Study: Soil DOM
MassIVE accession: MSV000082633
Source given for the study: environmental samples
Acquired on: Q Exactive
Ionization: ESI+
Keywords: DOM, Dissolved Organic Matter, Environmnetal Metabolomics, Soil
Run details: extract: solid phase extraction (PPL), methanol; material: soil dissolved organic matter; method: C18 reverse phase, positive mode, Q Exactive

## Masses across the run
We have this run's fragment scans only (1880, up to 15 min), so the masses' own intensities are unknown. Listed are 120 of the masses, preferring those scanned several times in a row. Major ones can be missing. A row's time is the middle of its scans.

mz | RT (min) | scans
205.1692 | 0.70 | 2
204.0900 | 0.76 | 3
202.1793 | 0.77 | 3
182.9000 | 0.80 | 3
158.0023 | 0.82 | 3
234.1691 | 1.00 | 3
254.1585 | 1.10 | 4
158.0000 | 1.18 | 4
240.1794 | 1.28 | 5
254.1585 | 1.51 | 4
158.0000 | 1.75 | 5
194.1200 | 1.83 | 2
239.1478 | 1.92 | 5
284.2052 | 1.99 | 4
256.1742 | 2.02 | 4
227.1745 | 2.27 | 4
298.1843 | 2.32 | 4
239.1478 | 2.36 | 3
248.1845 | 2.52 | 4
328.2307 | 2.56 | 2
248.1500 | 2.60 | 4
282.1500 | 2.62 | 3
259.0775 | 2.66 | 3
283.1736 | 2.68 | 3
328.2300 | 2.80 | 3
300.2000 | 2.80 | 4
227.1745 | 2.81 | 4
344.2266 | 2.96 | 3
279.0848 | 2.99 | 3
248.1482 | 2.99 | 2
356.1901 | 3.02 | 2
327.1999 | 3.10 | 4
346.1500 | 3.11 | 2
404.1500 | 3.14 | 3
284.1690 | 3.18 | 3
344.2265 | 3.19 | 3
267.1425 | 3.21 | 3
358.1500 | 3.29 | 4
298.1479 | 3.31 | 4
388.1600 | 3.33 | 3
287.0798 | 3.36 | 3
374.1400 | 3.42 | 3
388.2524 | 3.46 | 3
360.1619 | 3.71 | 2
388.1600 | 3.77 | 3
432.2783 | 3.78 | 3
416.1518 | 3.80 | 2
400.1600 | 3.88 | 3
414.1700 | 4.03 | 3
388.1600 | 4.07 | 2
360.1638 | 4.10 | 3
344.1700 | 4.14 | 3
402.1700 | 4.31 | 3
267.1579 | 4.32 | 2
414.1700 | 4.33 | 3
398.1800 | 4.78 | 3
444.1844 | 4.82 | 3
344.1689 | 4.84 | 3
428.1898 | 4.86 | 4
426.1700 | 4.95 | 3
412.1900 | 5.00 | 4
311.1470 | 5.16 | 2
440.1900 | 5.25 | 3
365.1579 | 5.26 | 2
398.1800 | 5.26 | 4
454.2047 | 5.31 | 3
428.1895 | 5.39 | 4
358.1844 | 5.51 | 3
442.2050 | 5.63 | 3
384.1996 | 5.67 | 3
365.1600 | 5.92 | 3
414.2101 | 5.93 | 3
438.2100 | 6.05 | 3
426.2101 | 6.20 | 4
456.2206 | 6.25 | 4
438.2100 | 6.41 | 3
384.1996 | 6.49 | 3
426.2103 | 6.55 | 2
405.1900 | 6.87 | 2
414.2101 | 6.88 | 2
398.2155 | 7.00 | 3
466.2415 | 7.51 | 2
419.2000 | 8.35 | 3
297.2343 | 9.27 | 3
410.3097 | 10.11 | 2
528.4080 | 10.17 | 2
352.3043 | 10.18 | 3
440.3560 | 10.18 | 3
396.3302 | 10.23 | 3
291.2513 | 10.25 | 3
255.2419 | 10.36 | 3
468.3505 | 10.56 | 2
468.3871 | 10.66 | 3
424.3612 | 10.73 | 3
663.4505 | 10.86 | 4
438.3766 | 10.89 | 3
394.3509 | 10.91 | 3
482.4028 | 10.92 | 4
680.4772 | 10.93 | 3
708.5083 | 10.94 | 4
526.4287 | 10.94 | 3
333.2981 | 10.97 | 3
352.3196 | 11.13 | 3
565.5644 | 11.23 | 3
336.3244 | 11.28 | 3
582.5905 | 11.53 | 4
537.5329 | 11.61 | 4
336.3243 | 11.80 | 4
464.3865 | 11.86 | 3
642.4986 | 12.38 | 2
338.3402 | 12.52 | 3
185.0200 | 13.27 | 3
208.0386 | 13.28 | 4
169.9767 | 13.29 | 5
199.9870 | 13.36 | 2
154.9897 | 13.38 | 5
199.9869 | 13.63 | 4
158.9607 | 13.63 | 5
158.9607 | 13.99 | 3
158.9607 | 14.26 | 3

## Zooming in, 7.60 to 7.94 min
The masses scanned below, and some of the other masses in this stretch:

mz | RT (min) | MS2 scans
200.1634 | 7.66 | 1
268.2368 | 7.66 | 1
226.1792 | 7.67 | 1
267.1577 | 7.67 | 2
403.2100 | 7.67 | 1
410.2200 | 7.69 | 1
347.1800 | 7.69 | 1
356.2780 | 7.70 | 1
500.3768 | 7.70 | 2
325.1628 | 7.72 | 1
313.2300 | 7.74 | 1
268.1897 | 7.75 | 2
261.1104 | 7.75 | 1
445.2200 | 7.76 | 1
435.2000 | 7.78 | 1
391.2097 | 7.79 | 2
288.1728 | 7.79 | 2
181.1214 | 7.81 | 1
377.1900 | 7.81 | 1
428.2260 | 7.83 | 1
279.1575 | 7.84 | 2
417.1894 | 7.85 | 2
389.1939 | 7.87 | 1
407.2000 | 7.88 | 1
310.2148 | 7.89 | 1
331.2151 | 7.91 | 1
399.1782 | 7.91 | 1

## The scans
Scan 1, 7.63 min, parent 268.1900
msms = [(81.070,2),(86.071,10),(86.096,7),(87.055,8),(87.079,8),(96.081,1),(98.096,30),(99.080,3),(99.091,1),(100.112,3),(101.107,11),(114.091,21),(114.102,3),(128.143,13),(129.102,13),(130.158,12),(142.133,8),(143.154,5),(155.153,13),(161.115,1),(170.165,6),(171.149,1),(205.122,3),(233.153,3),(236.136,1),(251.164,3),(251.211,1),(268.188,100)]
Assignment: Mass differences fit NH3 to 251.164. Small ions: 143.154 C8H19N2+, 130.158 C8H20N+, 128.143 C8H18N+, 114.091 C6H12NO+, 101.107 C5H13N2+, 100.112 C6H14N+, 99.080 C6H11O+, 98.096 C6H12N+, 86.096 C5H12N+, 81.070 C6H9+.

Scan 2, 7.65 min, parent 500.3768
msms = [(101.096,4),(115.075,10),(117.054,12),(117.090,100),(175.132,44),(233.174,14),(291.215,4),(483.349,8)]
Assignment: [M+NH4]+ of C24H50O9, probably PPG (8), CC(O)COC(C)COC(C)COC(C)COC(C)COC(C)COC(C)COC(C)CO. Likely class: Organooxygen compounds.
Peak assignments:
233.174 C12H25O4+
175.132 C9H19O3+
117.090 C6H13O2+
117.054 C5H9O3+
115.075 C6H11O2+
101.096 C6H13O+
Chance of each structure for C24H50O9 [M+NH4]+:
PPG (8), CC(O)COC(C)COC(C)COC(C)COC(C)COC(C)COC(C)COC(C)CO 0.77
OCCCOCCCOCCCOCCCOCCCOCCCOCCCOCCCO 0.05
CC(O)COC(C)COC(C)COC(C)COCC(C)OCC(C)OCC(C)OCC(C)O 0.04
not listed 0.14

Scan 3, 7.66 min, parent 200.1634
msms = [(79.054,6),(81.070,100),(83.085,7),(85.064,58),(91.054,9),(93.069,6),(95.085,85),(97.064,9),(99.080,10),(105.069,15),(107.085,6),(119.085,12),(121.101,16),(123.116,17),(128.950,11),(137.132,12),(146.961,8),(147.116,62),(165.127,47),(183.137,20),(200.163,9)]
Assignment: Composition C11H22NO2+; not identified further.
Peak assignments:
200.163 precursor
183.137 C11H19O2+ (loss of NH3)
165.127 C11H17O+ (loss of H2O + NH3)
147.116 C11H15+ (loss of 2 H2O + NH3)
137.132 C10H17+ (loss of CH5NO2)
123.116 C9H15+ (loss of C2H7NO2)
121.101 C9H13+
119.085 C9H11+
107.085 C8H11+
105.069 C8H9+
99.080 C6H11O+
97.064 C6H9O+
95.085 C7H11+
93.069 C7H9+
91.054 C7H7+
85.064 C5H9O+
83.085 C6H11+
81.070 C6H9+
79.054 C6H7+

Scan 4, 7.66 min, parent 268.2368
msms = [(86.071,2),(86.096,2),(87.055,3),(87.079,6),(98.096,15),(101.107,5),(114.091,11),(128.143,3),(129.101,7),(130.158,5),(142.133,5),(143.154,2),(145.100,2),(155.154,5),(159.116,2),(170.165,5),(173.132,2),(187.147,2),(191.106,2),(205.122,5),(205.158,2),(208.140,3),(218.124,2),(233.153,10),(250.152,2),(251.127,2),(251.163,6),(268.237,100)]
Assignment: Small ions: 170.165 C9H20N3+, 155.154 C9H19N2+, 142.133 C7H16N3+, 130.158 C8H20N+, 129.101 C6H13N2O+, 128.143 C8H18N+, 114.091 C6H12NO+, 101.107 C5H13N2+, 98.096 C6H12N+, 87.055 C3H7N2O+, 86.096 C5H12N+, 86.071 C3H8N3+.

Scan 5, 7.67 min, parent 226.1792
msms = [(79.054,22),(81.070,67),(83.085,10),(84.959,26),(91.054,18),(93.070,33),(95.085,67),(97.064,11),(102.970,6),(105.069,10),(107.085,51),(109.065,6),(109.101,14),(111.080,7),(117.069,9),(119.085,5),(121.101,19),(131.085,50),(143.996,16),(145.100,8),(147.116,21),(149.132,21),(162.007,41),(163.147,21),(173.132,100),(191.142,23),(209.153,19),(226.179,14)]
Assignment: Composition C13H24NO2+; not identified further.
Peak assignments:
226.179 precursor
209.153 C13H21O2+ (loss of NH3)
191.142 C13H19O+ (loss of H2O + NH3)
173.132 C13H17+ (loss of 2 H2O + NH3)
163.147 C12H19+ (loss of CH5NO2)
149.132 C11H17+ (loss of C2H7NO2)
147.116 C11H15+
145.100 C11H13+
131.085 C10H11+
121.101 C9H13+
119.085 C9H11+
117.069 C9H9+
111.080 C7H11O+
109.101 C8H13+
109.065 C7H9O+
107.085 C8H11+
105.069 C8H9+
97.064 C6H9O+
95.085 C7H11+
93.070 C7H9+
91.054 C7H7+
83.085 C6H11+
81.070 C6H9+
79.054 C6H7+

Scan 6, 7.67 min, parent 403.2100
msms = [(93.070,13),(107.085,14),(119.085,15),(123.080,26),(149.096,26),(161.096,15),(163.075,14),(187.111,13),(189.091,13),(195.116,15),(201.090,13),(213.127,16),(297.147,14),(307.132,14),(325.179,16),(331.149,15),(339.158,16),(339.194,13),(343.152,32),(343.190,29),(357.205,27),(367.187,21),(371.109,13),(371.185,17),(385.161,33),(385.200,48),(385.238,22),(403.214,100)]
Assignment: Mass differences fit H2O to 385.200, CH4O to 371.185, CH2O2 to 357.205, C2H4O2 to 343.190. Small ions: 149.096 C10H13O+, 123.080 C8H11O+, 119.085 C9H11+, 107.085 C8H11+, 93.070 C7H9+.

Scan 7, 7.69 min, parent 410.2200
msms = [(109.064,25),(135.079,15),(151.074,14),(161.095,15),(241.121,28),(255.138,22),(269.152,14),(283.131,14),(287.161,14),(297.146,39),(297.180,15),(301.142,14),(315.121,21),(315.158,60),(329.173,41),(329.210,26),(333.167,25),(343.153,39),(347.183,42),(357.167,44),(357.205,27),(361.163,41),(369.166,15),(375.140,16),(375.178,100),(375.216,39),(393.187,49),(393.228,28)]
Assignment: Small ions: 109.064 C7H9O+.

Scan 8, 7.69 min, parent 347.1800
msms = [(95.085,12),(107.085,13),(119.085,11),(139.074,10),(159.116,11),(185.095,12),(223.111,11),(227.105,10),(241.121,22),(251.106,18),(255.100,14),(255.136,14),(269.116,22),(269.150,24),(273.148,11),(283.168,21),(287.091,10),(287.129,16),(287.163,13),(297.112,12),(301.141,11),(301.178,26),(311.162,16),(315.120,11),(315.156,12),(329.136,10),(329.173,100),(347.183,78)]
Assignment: Small ions: 159.116 C12H15+, 119.085 C9H11+, 107.085 C8H11+, 95.085 C7H11+.

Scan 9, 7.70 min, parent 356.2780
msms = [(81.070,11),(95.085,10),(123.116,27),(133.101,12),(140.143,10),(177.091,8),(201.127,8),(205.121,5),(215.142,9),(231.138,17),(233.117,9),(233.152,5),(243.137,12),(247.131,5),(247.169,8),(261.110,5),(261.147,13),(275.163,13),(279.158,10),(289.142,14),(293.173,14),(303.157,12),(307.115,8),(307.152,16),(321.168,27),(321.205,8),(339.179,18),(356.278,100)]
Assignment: Composition C20H38NO4+; not identified further. A better scan would help confirm this.

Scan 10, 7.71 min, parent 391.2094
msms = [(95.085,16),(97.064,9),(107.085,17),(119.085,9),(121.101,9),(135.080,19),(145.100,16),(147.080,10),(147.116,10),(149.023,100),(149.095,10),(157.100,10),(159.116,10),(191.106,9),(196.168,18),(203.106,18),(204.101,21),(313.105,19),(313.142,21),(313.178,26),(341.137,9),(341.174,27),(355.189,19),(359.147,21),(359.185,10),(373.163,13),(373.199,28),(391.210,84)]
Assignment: Composition C22H31O6+; not identified further.
Peak assignments:
391.210 precursor
373.199 C22H29O5+ (loss of H2O)
359.185 C21H27O5+ (loss of CH4O)
355.189 C22H27O4+ (loss of 2 H2O)
341.174 C21H25O4+
313.178 C20H25O3+ (loss of C2H6O3)
313.142 C19H21O4+
203.106 C13H15O2+
191.106 C12H15O2+
159.116 C12H15+
157.100 C12H13+
149.095 C10H13O+
149.023 C8H5O3+
147.116 C11H15+
147.080 C10H11O+
145.100 C11H13+
135.080 C9H11O+
121.101 C9H13+
119.085 C9H11+
107.085 C8H11+
97.064 C6H9O+
95.085 C7H11+

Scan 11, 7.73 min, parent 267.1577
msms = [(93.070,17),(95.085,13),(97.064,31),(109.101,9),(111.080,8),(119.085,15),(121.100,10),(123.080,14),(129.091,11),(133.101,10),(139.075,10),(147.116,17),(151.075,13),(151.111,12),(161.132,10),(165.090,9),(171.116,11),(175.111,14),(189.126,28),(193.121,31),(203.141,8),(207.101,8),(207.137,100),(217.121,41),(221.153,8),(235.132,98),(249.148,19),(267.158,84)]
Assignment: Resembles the [M+H]+ spectrum of Methyl jasmonate (CCC=CCC1C(=O)CCC1CC(=O)OC, m/z 225.1485); the precursor differs by +C2H2O. 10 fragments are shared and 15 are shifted. That gives C15H22O4 ([M+H]+). The link is tentative.
Peak assignments:
267.158 precursor
249.148 C15H21O3+ (loss of H2O)
235.132 C14H19O3+ (loss of CH4O)
217.121 C14H17O2+
207.137 C13H19O2+ (loss of C2H4O2)
207.101 C12H15O3+ (loss of C3H8O)
203.141 C14H19O+ (loss of CH2O2 + H2O)
193.121 C12H17O2+ (loss of C3H6O2)
189.126 C13H17O+ (loss of C2H6O3)
175.111 C12H15O+ (loss of C3H8O3)
165.090 C10H13O2+
161.132 C12H17+
151.111 C10H15O+
151.075 C9H11O2+
147.116 C11H15+
139.075 C8H11O2+
133.101 C10H13+
123.080 C8H11O+
121.100 C9H13+
119.085 C9H11+
111.080 C7H11O+
109.101 C8H13+
97.064 C6H9O+
95.085 C7H11+
93.070 C7H9+

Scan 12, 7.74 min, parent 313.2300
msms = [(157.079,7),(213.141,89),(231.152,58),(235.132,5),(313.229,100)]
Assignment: Ranked ion formulas (unconfirmed): C17H33N2OS+ 0.13.

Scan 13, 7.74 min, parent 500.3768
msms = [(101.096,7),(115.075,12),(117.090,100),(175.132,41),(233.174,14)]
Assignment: [M+NH4]+ of C24H50O9, probably PPG (8), CC(O)COC(C)COC(C)COC(C)COC(C)COC(C)COC(C)COC(C)CO. Likely class: Organooxygen compounds.
Peak assignments:
233.174 C12H25O4+
175.132 C9H19O3+
117.090 C6H13O2+
115.075 C6H11O2+
101.096 C6H13O+
Chance of each structure for C24H50O9 [M+NH4]+:
PPG (8), CC(O)COC(C)COC(C)COC(C)COC(C)COC(C)COC(C)COC(C)CO 0.76
OCCCOCCCOCCCOCCCOCCCOCCCOCCCOCCCO 0.05
CC(O)COC(C)COC(C)COC(C)COCC(C)OCC(C)OCC(C)OCC(C)O 0.04
not listed 0.15

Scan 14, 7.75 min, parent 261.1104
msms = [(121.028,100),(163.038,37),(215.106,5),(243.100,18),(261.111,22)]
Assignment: Composition C15H17O4+; not identified further.
Peak assignments:
261.111 precursor
243.100 C15H15O3+ (loss of H2O)
215.106 C14H15O2+ (loss of CH2O2)
163.038 C9H7O3+ (loss of C6H10O)
121.028 C7H5O2+

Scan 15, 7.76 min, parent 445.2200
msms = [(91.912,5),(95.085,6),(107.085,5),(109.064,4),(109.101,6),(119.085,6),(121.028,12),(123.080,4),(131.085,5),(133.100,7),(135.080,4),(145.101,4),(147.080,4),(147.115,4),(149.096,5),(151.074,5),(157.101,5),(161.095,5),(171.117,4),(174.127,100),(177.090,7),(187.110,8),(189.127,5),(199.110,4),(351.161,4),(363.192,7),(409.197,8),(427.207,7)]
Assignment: Composition C25H33O7+; not identified further. A better scan would help confirm this. Some main peaks are unassigned, so the spectrum may be mixed.

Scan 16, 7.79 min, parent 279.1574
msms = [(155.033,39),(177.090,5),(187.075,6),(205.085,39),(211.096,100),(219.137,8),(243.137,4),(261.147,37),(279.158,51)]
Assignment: Composition C16H23O4+; not identified further.
Peak assignments:
279.158 precursor
261.147 C16H21O3+ (loss of H2O)
243.137 C16H19O2+ (loss of 2 H2O)
219.137 C14H19O2+ (loss of C2H4O2)
211.096 C11H15O4+ (loss of C5H8)
205.085 C12H13O3+ (loss of C4H10O)
177.090 C11H13O2+
155.033 C7H7O4+

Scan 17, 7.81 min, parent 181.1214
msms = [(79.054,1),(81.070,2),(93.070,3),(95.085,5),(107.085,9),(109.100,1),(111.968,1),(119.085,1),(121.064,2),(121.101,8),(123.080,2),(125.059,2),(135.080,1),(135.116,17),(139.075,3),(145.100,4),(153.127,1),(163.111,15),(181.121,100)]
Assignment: C11H16O2, seen as [M+H]+. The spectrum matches Dihydroactinidiolide, CC1(C)CCCC2(C)OC(=O)C=C12 (MSI level 2). Isomers are not excluded.
Peak assignments:
181.121 precursor
163.111 C11H15O+ (loss of H2O)
153.127 C10H17O+ (loss of CO)
145.100 C11H13+ (loss of 2 H2O)
139.075 C8H11O2+ (loss of C3H6)
135.116 C10H15+ (loss of CH2O2)
125.059 C7H9O2+ (loss of C4H8)
123.080 C8H11O+ (loss of C3H6O)
121.101 C9H13+ (loss of C2H4O2)
121.064 C8H9O+ (loss of C3H8O)
119.085 C9H11+ (loss of C2H6O2)
109.100 C8H13+ (loss of C3H4O2)
107.085 C8H11+ (loss of C3H6O2)
95.085 C7H11+ (loss of C4H6O2)
93.070 C7H9+ (loss of C4H8O2)
81.070 C6H9+
79.054 C6H7+

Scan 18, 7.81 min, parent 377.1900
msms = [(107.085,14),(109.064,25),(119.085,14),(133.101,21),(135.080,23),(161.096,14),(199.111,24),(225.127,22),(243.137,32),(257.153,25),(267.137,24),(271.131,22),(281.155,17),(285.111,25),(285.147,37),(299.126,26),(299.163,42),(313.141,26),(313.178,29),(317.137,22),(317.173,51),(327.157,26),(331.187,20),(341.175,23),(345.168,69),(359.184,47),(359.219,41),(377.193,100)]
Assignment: Small ions: 135.080 C9H11O+, 133.101 C10H13+, 119.085 C9H11+, 109.064 C7H9O+, 107.085 C8H11+.

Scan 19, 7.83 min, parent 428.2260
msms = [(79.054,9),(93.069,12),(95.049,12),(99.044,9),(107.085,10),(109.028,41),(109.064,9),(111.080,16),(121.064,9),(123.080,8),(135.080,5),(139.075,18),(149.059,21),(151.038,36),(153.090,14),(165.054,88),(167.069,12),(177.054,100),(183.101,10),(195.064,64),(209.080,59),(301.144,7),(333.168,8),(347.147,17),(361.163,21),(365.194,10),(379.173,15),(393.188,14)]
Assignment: Ion formula probably C21H34NO8+.
Peak assignments:
393.188 C21H29O7+ (loss of H2O + NH3)
379.173 C20H27O7+
365.194 C20H29O6+ (loss of CH5NO2)
361.163 C20H25O6+
347.147 C19H23O6+
333.168 C19H25O5+
209.080 C11H13O4+
195.064 C10H11O4+
183.101 C10H15O3+
177.054 C10H9O3+
167.069 C9H11O3+
165.054 C9H9O3+
153.090 C9H13O2+
151.038 C8H7O3+
149.059 C9H9O2+
139.075 C8H11O2+
135.080 C9H11O+
123.080 C8H11O+
121.064 C8H9O+
111.080 C7H11O+
109.064 C7H9O+
109.028 C6H5O2+
107.085 C8H11+
99.044 C5H7O2+
95.049 C6H7O+
93.069 C7H9+
79.054 C6H7+

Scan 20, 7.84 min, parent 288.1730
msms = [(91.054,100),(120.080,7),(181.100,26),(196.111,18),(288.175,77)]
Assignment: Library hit: Tribenzylamine; C21H21N; [M+H]+; c1ccc(CN(Cc2ccccc2)Cc2ccccc2)cc1.
Peak assignments:
288.175 precursor
196.111 C14H14N+ from *N(Cc1ccccc1)Cc1ccccc1
181.100 C14H13+
120.080 C8H10N+
91.054 C7H7+ benzyl/tropylium

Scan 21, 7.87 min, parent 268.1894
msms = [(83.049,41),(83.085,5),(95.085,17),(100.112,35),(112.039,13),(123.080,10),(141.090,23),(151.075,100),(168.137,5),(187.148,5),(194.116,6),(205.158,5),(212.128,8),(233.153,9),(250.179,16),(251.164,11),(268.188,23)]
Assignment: Composition C15H26NO3+; not identified further.
Peak assignments:
268.188 precursor
251.164 C15H23O3+ (loss of NH3)
250.179 C15H24NO2+ (loss of H2O)
233.153 C15H21O2+ (loss of H2O + NH3)
212.128 C11H18NO3+ (loss of C4H8)
205.158 C14H21O+ (loss of CH5NO2)
194.116 C11H16NO2+ (loss of C4H10O)
187.148 C14H19+
168.137 C10H18NO+
151.075 C9H11O2+
141.090 C8H13O2+
123.080 C8H11O+
112.039 C5H6NO2+
100.112 C6H14N+
95.085 C7H11+
83.085 C6H11+
83.049 C5H7O+

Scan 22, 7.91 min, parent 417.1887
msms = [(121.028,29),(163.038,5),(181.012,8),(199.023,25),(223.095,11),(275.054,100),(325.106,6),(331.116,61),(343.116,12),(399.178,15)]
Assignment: Ion C23H29O7+, likely [M+H]+ of C23H28O7; structure open.
Peak assignments:
399.178 C23H27O6+ (loss of H2O)
343.116 C19H19O6+ (loss of C4H10O)
331.116 C18H19O6+ (loss of C5H10O)
275.054 C14H11O6+
223.095 C12H15O4+
199.023 C8H7O6+
181.012 C8H5O5+
163.038 C9H7O3+
121.028 C7H5O2+

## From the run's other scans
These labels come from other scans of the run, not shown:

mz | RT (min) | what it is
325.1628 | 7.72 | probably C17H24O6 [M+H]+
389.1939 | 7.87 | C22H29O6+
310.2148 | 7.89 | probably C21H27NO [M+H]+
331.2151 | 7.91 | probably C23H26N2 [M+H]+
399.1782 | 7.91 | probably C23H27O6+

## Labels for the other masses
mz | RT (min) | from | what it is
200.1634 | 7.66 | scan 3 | C11H22NO2+
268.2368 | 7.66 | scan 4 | unassigned
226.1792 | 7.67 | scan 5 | C13H24NO2+
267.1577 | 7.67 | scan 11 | probably C15H22O4 [M+H]+
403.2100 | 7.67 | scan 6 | unassigned
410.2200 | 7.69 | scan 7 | unassigned
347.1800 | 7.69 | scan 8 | unassigned
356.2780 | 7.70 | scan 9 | probably C20H38NO4+
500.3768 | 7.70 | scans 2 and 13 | likely PPG (8), C24H50O9 [M+NH4]+, usually a lab contaminant
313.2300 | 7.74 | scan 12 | unassigned
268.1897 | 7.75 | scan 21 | C15H26NO3+
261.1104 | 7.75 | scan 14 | C15H17O4+
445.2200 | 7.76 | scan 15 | probably C25H33O7+ (the spectrum may be mixed)
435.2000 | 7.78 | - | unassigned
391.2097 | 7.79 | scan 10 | C22H31O6+
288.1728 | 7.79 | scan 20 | putatively Tribenzylamine, C21H21N [M+H]+, usually a lab contaminant
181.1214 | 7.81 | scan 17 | putatively Dihydroactinidiolide, C11H16O2 [M+H]+
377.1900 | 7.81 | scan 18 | unassigned
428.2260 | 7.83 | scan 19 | tentatively C21H34NO8+
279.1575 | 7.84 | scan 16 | C16H23O4+
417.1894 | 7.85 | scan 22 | probably C23H28O7 [M+H]+
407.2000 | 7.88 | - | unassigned